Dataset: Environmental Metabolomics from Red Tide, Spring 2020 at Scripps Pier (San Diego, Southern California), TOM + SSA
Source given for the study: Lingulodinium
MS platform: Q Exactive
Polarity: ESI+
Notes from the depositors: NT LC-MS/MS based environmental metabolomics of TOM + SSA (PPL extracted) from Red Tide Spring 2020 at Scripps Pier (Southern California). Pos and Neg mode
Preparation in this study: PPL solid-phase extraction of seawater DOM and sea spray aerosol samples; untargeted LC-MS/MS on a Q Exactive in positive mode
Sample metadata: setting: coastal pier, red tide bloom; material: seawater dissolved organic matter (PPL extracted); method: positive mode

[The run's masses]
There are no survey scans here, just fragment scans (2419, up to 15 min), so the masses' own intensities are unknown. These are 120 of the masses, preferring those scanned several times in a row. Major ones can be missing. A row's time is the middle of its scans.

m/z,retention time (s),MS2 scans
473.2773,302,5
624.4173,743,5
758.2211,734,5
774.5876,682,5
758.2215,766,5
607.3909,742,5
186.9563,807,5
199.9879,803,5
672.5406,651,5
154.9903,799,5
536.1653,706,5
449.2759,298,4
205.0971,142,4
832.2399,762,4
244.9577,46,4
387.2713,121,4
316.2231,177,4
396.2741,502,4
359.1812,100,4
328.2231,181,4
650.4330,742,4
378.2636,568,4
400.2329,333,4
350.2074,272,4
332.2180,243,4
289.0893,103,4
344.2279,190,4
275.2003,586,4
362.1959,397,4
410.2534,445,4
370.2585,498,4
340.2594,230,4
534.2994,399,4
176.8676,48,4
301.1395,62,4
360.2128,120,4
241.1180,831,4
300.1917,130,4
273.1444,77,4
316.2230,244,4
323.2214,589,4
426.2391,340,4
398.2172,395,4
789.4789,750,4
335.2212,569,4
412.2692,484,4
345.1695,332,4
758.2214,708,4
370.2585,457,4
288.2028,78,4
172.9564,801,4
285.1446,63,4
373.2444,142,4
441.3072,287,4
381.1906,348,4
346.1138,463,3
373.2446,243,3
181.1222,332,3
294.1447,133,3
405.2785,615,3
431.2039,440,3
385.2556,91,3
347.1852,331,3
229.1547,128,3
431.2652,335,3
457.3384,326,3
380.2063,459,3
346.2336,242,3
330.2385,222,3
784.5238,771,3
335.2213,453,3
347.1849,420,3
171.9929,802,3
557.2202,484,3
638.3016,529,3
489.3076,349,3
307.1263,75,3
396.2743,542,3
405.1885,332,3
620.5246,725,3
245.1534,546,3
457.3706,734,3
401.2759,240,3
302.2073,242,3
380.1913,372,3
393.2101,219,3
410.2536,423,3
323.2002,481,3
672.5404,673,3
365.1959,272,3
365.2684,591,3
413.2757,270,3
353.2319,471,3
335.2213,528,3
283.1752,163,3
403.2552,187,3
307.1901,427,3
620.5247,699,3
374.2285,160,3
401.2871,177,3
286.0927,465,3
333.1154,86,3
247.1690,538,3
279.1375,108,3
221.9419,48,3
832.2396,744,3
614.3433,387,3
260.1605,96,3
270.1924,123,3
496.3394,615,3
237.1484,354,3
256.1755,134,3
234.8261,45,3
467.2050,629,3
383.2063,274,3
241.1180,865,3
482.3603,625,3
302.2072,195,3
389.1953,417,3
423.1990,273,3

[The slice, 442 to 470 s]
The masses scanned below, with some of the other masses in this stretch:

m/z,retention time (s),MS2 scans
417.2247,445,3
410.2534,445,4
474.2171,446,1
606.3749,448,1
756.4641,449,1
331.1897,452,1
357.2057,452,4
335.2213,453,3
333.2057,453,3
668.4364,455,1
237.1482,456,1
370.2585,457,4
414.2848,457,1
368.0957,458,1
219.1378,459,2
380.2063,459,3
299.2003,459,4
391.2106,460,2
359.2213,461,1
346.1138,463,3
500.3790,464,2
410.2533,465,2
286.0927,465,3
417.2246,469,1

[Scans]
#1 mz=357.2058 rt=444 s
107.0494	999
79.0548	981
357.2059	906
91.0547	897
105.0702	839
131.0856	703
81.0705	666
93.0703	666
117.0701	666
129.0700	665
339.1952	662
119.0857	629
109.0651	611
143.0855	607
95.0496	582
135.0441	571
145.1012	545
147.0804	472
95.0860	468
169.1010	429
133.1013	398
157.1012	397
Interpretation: Ion formula C22H29O4+; adduct and structure open. Estimated probability 0.94.

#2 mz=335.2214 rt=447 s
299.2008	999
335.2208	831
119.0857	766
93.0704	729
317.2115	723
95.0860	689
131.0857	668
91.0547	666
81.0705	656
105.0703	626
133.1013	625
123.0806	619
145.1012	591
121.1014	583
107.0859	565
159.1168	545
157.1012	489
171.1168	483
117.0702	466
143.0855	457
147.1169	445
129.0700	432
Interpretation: Ion formula C20H31O4+; adduct and structure open. Estimated probability 1.00.

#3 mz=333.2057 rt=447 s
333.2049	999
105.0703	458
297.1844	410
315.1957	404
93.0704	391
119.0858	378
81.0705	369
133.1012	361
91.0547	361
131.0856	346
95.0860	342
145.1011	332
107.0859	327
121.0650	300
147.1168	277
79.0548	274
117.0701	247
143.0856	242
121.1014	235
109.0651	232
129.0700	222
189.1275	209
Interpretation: Ion formula C20H29O4+; adduct and structure open. Estimated probability 1.00.

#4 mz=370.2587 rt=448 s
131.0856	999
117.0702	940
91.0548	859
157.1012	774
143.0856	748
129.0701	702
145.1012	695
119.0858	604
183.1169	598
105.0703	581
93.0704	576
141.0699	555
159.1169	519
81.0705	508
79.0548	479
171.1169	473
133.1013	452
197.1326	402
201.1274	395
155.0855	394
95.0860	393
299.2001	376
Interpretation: Ion formula C20H36NO5+; adduct and structure open. Estimated probability 1.00.

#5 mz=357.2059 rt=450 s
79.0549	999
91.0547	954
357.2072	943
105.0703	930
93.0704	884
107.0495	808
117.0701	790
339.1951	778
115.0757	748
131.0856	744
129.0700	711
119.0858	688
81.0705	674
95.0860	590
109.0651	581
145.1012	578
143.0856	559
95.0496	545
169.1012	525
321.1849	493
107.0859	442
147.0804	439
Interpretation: Ion formula C22H29O4+; adduct and structure open. Estimated probability 1.00.

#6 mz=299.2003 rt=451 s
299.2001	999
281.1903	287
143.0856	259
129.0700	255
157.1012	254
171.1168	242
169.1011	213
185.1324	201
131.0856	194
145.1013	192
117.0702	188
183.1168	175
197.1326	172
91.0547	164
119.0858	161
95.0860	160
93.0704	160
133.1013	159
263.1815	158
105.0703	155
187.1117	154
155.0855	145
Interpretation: Ion formula C20H27O2+; adduct and structure open. Estimated probability 1.00.

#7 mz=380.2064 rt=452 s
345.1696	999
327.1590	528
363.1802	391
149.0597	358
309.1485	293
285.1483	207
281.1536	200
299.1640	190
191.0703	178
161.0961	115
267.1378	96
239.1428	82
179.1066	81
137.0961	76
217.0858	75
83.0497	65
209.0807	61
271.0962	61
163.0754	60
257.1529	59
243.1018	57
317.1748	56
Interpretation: Ion C20H30NO6+, likely [M+NH4]+ of C20H26O6; structure open. Estimated probability 0.99.

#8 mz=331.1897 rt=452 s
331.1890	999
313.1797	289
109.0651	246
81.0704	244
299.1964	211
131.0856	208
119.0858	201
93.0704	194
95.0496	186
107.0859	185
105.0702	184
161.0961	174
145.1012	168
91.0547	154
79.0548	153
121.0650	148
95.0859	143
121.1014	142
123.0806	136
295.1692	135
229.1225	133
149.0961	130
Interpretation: Level 3: related to the [M+H]+ ion of 4-Androsten-11beta-ol-3,17-dione, CC12CC(O)C3C(CCC4=CC(=O)CCC43C)C1CCC2=O, with +CO (+27.9949 Da). Ion C20H27O4+, neutral C20H26O4. Treat the relationship as a lead only.

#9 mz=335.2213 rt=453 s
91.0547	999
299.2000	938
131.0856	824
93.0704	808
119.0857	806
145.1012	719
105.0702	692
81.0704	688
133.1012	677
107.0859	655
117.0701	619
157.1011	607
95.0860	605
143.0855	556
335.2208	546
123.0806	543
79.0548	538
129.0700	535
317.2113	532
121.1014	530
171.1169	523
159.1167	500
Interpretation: Ion formula C20H31O4+; adduct and structure open. Estimated probability 0.99.

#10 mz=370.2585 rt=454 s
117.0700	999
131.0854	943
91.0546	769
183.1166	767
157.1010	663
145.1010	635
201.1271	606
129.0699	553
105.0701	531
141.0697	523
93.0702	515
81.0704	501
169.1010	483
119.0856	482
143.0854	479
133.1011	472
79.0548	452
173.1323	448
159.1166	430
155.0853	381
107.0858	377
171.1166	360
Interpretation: Ion formula C20H36NO5+; adduct and structure open. Estimated probability 1.00.

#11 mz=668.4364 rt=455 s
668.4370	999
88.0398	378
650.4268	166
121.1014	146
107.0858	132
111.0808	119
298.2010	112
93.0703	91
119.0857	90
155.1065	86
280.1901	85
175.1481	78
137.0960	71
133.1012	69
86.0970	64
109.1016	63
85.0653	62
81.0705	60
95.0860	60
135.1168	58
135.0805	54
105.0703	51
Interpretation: Ion formula C36H62NO10+; adduct and structure open. Estimated probability 0.99.

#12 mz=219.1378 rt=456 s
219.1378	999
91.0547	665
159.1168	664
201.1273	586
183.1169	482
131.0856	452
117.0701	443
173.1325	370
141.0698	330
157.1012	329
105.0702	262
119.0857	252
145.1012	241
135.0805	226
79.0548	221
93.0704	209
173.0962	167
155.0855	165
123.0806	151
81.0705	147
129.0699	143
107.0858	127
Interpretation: Ion formula C14H19O2+; adduct and structure open. Estimated probability 1.00.

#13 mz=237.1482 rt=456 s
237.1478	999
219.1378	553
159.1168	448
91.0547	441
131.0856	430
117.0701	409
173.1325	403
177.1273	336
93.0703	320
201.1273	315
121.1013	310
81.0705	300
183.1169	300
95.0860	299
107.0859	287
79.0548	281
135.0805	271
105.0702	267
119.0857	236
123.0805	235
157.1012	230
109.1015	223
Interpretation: Ion formula C14H21O3+; adduct and structure open. Estimated probability 1.00.

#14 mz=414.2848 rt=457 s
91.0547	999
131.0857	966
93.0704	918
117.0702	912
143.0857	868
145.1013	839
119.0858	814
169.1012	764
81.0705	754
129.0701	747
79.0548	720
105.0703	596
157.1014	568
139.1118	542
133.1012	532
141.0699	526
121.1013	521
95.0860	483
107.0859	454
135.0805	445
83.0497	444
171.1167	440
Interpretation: Ion formula C22H40NO6+; adduct and structure open. Estimated probability 0.99.

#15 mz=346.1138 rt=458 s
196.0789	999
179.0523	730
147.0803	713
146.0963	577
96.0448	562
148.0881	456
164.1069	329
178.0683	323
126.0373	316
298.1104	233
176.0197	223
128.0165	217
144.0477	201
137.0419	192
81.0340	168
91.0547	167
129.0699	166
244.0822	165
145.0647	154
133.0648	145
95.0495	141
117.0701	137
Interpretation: Neutral losses: CH4S to 298.1104. Ion C15H24NO4S2+, likely [M+H]+ of C15H23NO4S2; structure open. Estimated probability 0.87.

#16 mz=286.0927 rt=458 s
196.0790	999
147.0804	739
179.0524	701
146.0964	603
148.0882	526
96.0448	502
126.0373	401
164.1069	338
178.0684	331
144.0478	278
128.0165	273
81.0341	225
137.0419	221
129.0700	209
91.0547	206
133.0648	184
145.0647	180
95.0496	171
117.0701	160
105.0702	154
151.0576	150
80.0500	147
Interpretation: Ion formula probably C13H20NO2S2+. Estimated probability 0.63.

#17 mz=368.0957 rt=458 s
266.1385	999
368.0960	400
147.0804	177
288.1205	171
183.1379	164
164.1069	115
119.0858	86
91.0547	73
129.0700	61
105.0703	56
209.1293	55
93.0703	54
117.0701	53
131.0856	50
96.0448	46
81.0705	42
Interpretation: Ion C15H23NNaO4S2+, likely [M+Na]+ of C15H23NO4S2; structure open. Another ion of the same compound would help confirm this. Estimated probability 0.81.

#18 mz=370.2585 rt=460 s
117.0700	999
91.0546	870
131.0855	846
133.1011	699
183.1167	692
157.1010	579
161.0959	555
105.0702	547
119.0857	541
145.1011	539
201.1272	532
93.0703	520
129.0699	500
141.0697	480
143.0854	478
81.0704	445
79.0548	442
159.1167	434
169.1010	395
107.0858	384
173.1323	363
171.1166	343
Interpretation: Ion formula C20H36NO5+; adduct and structure open. Estimated probability 1.00.

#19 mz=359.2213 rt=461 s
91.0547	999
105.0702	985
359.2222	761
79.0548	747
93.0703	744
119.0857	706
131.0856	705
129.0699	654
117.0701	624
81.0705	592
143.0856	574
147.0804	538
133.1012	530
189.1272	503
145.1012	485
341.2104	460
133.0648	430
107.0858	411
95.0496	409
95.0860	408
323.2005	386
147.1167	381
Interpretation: Ion C22H31O4+, likely [M+H]+ of C22H30O4; structure open. Estimated probability 0.94.
Chance of each structure for C22H30O4 [M+H]+: Canrenoic acid, CC12CCC(=O)C=C1C=CC1C2CCC2(C)C1CCC2(O)CCC(=O)O, p=24%; 13-epi-13-J4-NeuroP, CCC1C(=O)C=CC1C=CC(O)CC=CCC=CCC=CCCC(=O)O, p=4%; not listed, p=72%

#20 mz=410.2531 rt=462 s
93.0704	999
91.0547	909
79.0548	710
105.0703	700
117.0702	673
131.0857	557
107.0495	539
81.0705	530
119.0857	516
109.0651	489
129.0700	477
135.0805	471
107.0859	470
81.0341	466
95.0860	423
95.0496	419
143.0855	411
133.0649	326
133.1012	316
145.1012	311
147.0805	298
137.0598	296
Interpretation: Ion C22H36NO6+, likely [M+NH4]+ of C22H32O6; structure open. Estimated probability 0.98.
Chance of each structure for C22H32O6 [M+NH4]+: 10-hydroperoxy-h4-neuroprostane, CCC=CCC1C2CC(OO2)C1C=CC(CC=CCC=CCCC(=O)O)OO, p=9%; 11-Hydroperoxy-H4-neuroprostane, CCC=CCC=CCC=CCC(C=CC1C2CC(OO2)C1CCC(=O)O)OO, p=9%; CCC=CCC=CCC(C=CC1C2CC(OO2)C1CC=CCCC(=O)O)OO, p=4%; CCC=CCC=CCC=CC=CC1CC(C(CC=CCCC(=O)O)OO)OO1, p=3%; not listed, p=75%

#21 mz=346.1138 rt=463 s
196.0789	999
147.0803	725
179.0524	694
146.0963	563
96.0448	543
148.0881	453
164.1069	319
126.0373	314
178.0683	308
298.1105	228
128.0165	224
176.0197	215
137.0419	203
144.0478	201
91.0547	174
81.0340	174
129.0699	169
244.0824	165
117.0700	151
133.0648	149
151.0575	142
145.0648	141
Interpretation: Neutral losses: CH4S to 298.1105. Ion C15H24NO4S2+, likely [M+H]+ of C15H23NO4S2; structure open. Estimated probability 0.87.

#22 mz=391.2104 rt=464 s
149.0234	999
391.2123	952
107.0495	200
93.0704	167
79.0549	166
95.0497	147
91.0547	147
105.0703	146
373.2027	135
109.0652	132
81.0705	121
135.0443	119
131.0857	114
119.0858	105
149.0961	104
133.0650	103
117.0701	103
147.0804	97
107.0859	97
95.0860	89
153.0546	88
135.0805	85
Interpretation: Ion formula probably C22H31O6+. A better scan would help confirm this. Estimated probability 0.89.

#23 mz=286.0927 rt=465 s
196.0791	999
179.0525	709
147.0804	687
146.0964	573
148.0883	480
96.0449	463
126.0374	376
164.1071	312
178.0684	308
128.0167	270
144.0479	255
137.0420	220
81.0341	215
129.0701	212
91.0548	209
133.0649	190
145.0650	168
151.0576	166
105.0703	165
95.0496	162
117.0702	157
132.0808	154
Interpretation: Ion formula probably C13H20NO2S2+. Estimated probability 0.63.

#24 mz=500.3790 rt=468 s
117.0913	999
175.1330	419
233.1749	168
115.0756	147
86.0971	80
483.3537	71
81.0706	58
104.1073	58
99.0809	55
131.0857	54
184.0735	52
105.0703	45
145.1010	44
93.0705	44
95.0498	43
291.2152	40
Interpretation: Likely PPG (8), CC(O)COC(C)COC(C)COC(C)COC(C)COC(C)COC(C)COC(C)CO (C24H50O9, [M+NH4]+). Estimated probability 0.73.
Chance of each structure for C24H50O9 [M+NH4]+: PPG (8), CC(O)COC(C)COC(C)COC(C)COC(C)COC(C)COC(C)COC(C)CO, p=73%; OCCCOCCCOCCCOCCCOCCCOCCCOCCCOCCCO, p=5%; CC(O)COC(C)COC(C)COC(C)COCC(C)OCC(C)OCC(C)OCC(C)O, p=4%; not listed, p=18%

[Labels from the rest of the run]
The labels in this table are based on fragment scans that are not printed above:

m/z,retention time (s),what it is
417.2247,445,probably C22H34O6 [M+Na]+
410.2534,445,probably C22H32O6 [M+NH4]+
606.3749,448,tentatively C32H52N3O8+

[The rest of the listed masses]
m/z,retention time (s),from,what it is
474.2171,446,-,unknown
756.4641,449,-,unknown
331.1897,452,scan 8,probably C20H26O4 [M+H]+
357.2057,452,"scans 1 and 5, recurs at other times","C22H29O4+ (perhaps background, or a peak's tail)"
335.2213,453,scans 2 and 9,C20H31O4+
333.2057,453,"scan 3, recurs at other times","C20H29O4+ (perhaps background, or a peak's tail)"
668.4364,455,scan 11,C36H62NO10+
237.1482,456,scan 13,C14H21O3+
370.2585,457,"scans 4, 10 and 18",C20H36NO5+
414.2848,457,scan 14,C22H40NO6+
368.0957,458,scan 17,probably C15H23NO4S2 [M+Na]+
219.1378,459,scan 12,C14H19O2+
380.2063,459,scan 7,probably C20H26O6 [M+NH4]+
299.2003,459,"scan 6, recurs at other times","C20H27O2+ (perhaps background, or a peak's tail)"
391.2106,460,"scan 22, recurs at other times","tentatively C22H31O6+ (perhaps background, or a peak's tail)"
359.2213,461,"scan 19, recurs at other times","probably C22H30O4 [M+H]+ (perhaps background, or a peak's tail)"
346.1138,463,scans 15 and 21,probably C15H23NO4S2 [M+H]+
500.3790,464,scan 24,"likely PPG (8), C24H50O9 [M+NH4]+, usually a lab contaminant"
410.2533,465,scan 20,probably C22H32O6 [M+NH4]+
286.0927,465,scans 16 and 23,tentatively C13H20NO2S2+
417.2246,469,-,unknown